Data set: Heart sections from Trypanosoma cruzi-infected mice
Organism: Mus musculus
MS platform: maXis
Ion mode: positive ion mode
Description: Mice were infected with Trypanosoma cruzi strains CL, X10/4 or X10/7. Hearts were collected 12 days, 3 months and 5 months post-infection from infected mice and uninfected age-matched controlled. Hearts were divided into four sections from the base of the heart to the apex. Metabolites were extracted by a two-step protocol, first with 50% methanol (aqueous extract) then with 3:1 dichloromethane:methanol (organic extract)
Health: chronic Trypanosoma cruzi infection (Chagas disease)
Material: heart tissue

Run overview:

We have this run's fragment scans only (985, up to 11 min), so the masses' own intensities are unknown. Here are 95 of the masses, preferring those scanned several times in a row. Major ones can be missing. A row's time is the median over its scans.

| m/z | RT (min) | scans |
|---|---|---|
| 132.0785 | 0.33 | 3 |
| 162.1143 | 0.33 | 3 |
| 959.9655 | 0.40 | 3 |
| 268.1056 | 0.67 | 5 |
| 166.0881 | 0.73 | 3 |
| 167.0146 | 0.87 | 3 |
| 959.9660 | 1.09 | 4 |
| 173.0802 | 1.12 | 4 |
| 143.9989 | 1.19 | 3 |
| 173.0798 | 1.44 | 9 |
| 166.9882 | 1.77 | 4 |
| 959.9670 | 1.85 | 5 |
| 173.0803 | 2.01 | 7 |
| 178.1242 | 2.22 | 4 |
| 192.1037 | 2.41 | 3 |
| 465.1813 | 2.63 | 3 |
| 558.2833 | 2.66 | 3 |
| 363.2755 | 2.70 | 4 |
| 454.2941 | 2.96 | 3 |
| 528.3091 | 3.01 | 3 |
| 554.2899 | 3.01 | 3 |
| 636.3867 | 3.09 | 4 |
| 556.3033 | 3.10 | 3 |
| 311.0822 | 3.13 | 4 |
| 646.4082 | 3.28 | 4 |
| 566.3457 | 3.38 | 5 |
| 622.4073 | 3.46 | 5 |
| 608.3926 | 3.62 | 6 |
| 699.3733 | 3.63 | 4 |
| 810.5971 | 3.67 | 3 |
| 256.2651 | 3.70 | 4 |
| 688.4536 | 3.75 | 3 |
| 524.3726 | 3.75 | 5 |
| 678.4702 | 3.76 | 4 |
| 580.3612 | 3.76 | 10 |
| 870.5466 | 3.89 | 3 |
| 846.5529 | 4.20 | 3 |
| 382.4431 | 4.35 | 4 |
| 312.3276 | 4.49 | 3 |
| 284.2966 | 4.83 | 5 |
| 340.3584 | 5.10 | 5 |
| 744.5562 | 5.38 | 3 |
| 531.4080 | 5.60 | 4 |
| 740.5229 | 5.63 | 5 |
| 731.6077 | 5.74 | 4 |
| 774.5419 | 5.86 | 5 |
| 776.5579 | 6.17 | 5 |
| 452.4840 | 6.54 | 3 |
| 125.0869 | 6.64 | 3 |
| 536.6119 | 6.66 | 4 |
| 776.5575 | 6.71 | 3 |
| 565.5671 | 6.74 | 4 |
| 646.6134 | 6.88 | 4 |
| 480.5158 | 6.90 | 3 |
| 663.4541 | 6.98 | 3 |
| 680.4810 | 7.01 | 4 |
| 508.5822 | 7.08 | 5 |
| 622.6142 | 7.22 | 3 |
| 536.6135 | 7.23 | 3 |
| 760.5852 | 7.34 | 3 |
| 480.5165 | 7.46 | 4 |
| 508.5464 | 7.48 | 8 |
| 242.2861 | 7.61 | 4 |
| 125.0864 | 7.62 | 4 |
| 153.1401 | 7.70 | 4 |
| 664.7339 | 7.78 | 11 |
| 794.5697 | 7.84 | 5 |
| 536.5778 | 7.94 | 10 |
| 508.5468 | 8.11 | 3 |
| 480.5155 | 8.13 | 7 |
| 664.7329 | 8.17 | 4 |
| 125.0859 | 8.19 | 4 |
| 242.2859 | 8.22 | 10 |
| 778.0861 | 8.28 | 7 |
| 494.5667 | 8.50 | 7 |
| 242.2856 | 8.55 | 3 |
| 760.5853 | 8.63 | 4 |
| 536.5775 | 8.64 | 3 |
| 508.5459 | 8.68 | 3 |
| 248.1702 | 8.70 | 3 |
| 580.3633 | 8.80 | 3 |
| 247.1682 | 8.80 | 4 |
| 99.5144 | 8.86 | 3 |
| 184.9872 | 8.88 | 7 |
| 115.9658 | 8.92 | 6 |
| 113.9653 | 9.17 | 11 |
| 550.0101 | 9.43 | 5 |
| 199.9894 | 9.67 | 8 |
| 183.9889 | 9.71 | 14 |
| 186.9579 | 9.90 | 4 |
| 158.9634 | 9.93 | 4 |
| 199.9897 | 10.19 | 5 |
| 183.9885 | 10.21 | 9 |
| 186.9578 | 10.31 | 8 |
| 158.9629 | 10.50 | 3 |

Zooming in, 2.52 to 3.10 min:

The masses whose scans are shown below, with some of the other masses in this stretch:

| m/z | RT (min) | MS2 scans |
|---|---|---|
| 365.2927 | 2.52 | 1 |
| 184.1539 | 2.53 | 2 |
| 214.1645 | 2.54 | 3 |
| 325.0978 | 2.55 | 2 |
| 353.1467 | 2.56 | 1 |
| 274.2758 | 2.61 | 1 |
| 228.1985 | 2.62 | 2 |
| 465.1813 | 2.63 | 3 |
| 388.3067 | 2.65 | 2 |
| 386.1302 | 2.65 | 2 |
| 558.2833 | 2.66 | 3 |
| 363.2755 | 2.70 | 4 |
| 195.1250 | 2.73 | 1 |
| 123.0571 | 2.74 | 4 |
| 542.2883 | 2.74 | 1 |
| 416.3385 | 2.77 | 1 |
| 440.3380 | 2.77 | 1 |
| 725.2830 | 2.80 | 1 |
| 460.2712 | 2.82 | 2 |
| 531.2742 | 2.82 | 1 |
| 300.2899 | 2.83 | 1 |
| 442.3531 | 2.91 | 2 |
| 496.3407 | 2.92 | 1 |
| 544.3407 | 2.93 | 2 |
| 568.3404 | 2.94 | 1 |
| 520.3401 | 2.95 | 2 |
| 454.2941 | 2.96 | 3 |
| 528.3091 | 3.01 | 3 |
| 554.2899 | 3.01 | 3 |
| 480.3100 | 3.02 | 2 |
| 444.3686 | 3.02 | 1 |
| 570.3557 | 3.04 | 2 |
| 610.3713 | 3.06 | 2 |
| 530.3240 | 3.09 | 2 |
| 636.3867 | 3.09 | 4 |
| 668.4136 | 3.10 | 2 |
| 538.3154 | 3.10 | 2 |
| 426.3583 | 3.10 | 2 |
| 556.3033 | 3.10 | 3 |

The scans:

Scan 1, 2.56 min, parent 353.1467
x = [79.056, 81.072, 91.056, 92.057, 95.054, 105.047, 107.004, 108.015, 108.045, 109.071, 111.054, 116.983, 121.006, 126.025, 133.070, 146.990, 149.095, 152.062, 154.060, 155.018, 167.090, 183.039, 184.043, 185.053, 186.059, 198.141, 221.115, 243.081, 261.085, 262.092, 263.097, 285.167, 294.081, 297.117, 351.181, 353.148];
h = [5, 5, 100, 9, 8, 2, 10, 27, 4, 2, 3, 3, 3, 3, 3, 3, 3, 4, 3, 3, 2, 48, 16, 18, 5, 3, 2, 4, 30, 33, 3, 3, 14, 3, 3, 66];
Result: Likely Benzyltriphenylphosphonium, c1ccc(C[P+](c2ccccc2)(c2ccccc2)c2ccccc2)cc1 (C25H22P, [M]+).

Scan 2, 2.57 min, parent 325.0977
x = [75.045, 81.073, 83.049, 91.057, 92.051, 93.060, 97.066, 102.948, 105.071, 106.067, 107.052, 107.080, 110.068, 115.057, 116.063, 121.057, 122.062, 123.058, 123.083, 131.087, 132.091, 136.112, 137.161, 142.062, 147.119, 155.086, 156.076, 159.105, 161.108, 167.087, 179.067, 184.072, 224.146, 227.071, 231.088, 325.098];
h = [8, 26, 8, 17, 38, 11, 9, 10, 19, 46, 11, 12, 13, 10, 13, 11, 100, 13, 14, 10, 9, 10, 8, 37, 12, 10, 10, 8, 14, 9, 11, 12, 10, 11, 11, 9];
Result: Best ion formula, uncertain: C13H17N4O4S+. This scan alone may not settle the call. (p = 0.84).
Fragment ions:
75.045 C3H7O2+
83.049 C5H7O+
91.057 C4H11S+
92.051 C6H6N+
97.066 C6H9O+
105.071 C8H9+
106.067 C7H8N+
107.052 C4H11OS+
107.080 C3H11N2O2+
115.057 C6H11S+
123.058 C3H11N2OS+
131.087 C10H11+
136.112 C9H14N+
142.062 C5H8N3O2+
156.076 C6H10N3O2+
161.108 C10H13N2+
184.072 C7H10N3O3+
231.088 C11H11N4O2+ loss of C2H6O2S
325.098 C13H17N4O4S+ precursor

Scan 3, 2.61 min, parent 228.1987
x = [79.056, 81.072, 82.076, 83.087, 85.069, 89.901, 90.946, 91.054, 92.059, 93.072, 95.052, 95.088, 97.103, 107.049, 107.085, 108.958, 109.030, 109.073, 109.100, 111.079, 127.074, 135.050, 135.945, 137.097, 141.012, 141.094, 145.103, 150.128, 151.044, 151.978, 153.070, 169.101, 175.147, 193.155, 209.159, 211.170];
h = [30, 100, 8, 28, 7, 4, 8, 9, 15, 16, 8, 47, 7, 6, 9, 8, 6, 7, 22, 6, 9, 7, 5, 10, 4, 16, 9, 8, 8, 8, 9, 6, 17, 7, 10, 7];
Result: Fragments with one fitting formula: 83.087 C6H11+.

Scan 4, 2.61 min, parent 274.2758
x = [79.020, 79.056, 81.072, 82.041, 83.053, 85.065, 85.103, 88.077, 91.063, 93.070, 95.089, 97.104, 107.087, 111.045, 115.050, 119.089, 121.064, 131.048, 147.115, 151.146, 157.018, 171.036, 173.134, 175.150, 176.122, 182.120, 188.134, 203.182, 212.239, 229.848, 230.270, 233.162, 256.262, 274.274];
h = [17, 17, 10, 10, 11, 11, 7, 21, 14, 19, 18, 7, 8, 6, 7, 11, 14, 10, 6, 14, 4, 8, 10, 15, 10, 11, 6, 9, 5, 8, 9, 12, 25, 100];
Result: Best ion formula, uncertain: C16H36NO2+. This scan alone may not settle the call.

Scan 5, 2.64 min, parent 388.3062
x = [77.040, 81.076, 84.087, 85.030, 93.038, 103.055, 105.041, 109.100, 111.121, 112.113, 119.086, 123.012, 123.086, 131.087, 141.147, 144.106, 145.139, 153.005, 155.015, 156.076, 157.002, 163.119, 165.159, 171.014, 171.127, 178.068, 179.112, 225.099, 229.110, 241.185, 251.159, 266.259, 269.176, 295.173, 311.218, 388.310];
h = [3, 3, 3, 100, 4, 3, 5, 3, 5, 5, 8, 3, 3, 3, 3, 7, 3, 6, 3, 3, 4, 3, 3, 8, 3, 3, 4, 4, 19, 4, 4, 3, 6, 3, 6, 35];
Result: Best ion formula, uncertain: C21H42NO5+. (p = 0.55).
Fragment ions:
85.030 C4H5O2+
112.113 C7H14N+
119.086 C9H11+
388.310 C21H42NO5+ precursor

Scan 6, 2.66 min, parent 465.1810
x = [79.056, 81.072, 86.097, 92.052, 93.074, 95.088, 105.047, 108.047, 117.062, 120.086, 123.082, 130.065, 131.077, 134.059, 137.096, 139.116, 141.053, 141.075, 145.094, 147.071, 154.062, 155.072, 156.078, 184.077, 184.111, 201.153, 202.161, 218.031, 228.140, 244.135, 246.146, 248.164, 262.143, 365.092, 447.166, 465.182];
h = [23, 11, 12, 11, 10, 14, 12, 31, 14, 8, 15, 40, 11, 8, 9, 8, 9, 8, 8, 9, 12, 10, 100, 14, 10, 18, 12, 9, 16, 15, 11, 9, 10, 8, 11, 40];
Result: Fragments with one fitting formula: 123.082 C8H11O+, 86.097 C5H12N+, 79.056 C6H7+.

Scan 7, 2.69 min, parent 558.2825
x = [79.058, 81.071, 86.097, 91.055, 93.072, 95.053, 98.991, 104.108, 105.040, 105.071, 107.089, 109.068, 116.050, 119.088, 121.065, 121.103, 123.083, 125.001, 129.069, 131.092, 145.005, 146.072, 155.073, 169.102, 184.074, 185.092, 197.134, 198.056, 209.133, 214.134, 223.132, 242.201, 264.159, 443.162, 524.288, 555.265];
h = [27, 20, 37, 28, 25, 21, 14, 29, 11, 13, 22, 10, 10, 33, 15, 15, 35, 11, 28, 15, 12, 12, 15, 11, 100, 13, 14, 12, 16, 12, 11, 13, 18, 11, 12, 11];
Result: Fragments with one fitting formula: 121.103 C9H13+, 116.050 C8H6N+, 105.071 C8H9+, 104.108 C5H14NO+, 91.055 C7H7+, 86.097 C5H12N+, 81.071 C6H9+.

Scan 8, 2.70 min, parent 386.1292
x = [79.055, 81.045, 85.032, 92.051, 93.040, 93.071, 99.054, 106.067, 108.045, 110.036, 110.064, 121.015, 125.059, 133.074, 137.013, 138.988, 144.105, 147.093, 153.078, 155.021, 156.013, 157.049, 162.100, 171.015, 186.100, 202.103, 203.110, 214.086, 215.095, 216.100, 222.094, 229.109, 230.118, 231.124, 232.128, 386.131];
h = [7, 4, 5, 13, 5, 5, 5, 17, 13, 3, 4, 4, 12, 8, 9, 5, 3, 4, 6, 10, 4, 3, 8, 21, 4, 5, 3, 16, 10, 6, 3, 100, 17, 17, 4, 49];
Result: C18H20N5O3S+; most likely C18H19N5O3S as [M+H]+. No structure assigned. (p = 0.71).
Fragment ions:
79.055 C6H7+
81.045 C4H5N2+
92.051 C6H6N+
93.071 C7H9+
99.054 C4H7N2O+
106.067 C7H8N+
108.045 C6H6NO+
121.015 C4HN4O+
153.078 C6H9N4O+
155.021 C4H3N4O3+
214.086 C13H12NO2+
229.109 C12H13N4O+
230.118 C14H16NO2+
231.124 C12H15N4O+
386.131 C18H20N5O3S+ precursor

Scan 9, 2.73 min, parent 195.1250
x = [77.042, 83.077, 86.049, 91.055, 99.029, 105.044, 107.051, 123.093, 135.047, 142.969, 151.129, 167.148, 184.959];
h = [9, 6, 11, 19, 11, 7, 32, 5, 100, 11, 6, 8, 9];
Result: Fragments with one fitting formula: 123.093 C7H11N2+.

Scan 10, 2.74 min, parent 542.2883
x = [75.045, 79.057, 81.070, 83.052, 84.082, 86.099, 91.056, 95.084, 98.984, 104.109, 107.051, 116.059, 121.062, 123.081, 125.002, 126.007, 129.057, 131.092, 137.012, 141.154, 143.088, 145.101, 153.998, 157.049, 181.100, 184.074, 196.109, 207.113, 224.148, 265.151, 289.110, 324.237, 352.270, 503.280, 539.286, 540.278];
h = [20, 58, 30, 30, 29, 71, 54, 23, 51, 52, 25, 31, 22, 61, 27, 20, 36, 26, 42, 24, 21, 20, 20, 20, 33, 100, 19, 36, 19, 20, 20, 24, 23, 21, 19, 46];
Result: Fragments with one fitting formula: 84.082 C5H10N+, 81.070 C6H9+, 75.045 C3H7O2+.

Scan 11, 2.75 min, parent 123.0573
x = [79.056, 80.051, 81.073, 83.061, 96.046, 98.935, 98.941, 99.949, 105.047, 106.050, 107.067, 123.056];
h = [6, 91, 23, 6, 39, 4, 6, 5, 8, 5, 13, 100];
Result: Precursor loses HCN to 96.046, HNCO to 80.051. Fragments with one fitting formula: 83.061 C4H7N2+, 80.051 C5H6N+, 79.056 C6H7+.

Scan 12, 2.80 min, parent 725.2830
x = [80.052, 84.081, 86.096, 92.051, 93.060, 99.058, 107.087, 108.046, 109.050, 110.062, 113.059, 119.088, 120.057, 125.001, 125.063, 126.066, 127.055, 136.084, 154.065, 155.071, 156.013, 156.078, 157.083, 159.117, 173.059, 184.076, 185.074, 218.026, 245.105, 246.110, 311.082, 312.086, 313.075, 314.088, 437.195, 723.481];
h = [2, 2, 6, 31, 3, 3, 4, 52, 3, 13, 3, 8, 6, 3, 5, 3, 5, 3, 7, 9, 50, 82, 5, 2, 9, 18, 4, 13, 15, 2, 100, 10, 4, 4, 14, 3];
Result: Fragments with one fitting formula: 127.055 C10H7+, 92.051 C6H6N+, 86.096 C5H12N+.

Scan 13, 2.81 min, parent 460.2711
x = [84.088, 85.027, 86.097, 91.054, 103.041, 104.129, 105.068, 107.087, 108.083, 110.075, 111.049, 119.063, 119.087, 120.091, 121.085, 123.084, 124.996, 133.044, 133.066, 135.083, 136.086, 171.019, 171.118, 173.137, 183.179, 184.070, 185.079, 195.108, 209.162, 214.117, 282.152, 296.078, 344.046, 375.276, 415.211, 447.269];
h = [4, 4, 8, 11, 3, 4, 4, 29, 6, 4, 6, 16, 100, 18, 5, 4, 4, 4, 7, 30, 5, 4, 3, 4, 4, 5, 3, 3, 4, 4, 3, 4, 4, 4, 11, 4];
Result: Composition C26H38NO6+; not identified further. This scan alone may not settle the call. Much of the strong signal is not assigned to this ion.

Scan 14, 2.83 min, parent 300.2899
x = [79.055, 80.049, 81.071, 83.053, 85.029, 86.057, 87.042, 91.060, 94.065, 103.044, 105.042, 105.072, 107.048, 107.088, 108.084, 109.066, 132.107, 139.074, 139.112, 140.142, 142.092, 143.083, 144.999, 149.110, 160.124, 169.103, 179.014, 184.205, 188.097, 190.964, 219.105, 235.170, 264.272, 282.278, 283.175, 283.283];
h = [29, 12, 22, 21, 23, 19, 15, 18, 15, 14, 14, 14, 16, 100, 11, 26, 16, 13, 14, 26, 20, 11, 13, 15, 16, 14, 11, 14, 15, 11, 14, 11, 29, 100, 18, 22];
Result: Composition C18H38NO2+; not identified further. Much of the strong signal is not assigned to this ion.

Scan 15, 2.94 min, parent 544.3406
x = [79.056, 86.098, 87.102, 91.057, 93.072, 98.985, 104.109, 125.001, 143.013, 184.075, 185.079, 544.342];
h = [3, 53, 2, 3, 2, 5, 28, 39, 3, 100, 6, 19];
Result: Tentatively the lipid LPC 20:4 (C28H50NO7P, [M+H]+). (p = 0.61).
Fragment ions:
86.098 C5H12N+
98.985 H4O4P+
104.109 C5H14NO+
544.342 C28H51NO7P+ precursor

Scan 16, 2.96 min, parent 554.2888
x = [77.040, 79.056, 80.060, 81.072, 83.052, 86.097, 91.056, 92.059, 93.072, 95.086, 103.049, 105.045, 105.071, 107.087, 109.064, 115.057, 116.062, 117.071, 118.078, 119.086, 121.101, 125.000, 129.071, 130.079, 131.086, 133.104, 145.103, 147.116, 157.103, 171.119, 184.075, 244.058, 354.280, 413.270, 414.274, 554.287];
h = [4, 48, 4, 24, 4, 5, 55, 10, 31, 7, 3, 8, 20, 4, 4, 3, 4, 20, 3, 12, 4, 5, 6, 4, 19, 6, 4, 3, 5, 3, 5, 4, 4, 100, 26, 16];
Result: Precursor loses C2H8NO4P to 413.270. Fragments with one fitting formula: 131.086 C10H11+, 119.086 C9H11+, 105.071 C8H9+, 95.086 C7H11+, 81.072 C6H9+, 79.056 C6H7+. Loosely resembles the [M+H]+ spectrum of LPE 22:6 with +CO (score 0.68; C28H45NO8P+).

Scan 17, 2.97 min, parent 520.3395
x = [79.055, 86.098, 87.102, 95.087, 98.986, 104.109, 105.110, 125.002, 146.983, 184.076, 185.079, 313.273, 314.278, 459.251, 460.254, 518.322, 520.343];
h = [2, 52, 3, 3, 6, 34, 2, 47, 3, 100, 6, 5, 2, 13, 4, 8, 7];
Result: C26H51NO7P+; most likely C26H50NO7P as [M+H]+. No structure assigned. This scan alone may not settle the call. (p = 0.78).
Fragment ions:
86.098 C5H12N+
98.986 H4O4P+
104.109 C5H14NO+
313.273 C19H37O3+
520.343 C26H51NO7P+ precursor

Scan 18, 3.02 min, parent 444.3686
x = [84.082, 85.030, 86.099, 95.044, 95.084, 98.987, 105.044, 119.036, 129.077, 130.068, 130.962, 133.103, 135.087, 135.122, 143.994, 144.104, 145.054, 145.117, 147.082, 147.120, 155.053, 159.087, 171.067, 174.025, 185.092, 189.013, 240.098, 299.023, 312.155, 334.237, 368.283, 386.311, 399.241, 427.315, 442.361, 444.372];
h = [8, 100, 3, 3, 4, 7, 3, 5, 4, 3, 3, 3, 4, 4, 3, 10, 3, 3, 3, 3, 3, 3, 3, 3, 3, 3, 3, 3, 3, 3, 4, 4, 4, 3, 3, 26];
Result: Composition C25H50NO5+; not identified further. This scan alone may not settle the call. Much of the strong signal is not assigned to this ion.

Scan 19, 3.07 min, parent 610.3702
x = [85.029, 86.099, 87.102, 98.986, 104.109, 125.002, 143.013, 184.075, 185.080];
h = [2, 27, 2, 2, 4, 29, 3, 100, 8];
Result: Tentatively the lipid PC 21:1;O2 (C29H56NO10P, [M+H]+). (p = 0.96)

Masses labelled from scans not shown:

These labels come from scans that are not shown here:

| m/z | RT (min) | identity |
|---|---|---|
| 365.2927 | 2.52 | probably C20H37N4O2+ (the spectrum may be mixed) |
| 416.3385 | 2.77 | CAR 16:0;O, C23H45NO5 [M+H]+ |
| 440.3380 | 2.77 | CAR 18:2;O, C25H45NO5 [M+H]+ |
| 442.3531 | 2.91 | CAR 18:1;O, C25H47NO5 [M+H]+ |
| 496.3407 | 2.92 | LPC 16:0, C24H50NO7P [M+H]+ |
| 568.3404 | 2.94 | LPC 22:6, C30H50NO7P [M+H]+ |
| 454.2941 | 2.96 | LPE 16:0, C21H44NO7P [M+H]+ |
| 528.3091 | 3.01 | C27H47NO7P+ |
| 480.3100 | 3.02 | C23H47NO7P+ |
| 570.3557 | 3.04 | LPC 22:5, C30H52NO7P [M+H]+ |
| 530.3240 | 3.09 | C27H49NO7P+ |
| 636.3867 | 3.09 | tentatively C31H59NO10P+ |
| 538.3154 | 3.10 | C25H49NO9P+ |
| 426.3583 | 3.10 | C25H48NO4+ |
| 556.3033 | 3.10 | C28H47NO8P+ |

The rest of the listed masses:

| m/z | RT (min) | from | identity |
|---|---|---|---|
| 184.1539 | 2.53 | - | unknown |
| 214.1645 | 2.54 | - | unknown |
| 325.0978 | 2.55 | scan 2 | tentatively C13H17N4O4S+ |
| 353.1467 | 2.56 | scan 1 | likely Benzyltriphenylphosphonium, C25H22P [M]+, usually a lab contaminant |
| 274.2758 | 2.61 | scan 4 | tentatively C16H36NO2+ |
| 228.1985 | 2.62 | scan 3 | unknown |
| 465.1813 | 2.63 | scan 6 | unknown |
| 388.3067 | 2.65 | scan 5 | tentatively C21H42NO5+ |
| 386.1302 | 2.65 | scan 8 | probably C18H19N5O3S [M+H]+ |
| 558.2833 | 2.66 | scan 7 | unknown |
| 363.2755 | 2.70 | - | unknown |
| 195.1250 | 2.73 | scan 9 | unknown |
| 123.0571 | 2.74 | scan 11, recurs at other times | unknown (perhaps background, or a peak's tail) |
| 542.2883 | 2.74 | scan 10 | unknown |
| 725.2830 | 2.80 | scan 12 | unknown |
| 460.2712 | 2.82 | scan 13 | probably C26H38NO6+ (the spectrum may be mixed) |
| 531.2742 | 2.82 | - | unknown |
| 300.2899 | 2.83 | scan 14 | probably C18H38NO2+ (the spectrum may be mixed) |
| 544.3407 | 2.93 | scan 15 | tentatively LPC 20:4, C28H50NO7P [M+H]+ |
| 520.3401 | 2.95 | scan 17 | probably C26H50NO7P [M+H]+ |
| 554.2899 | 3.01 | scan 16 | unknown |
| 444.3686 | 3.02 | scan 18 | probably C25H50NO5+ (the spectrum may be mixed) |
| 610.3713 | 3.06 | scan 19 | tentatively PC 21:1;O2, C29H56NO10P [M+H]+ |
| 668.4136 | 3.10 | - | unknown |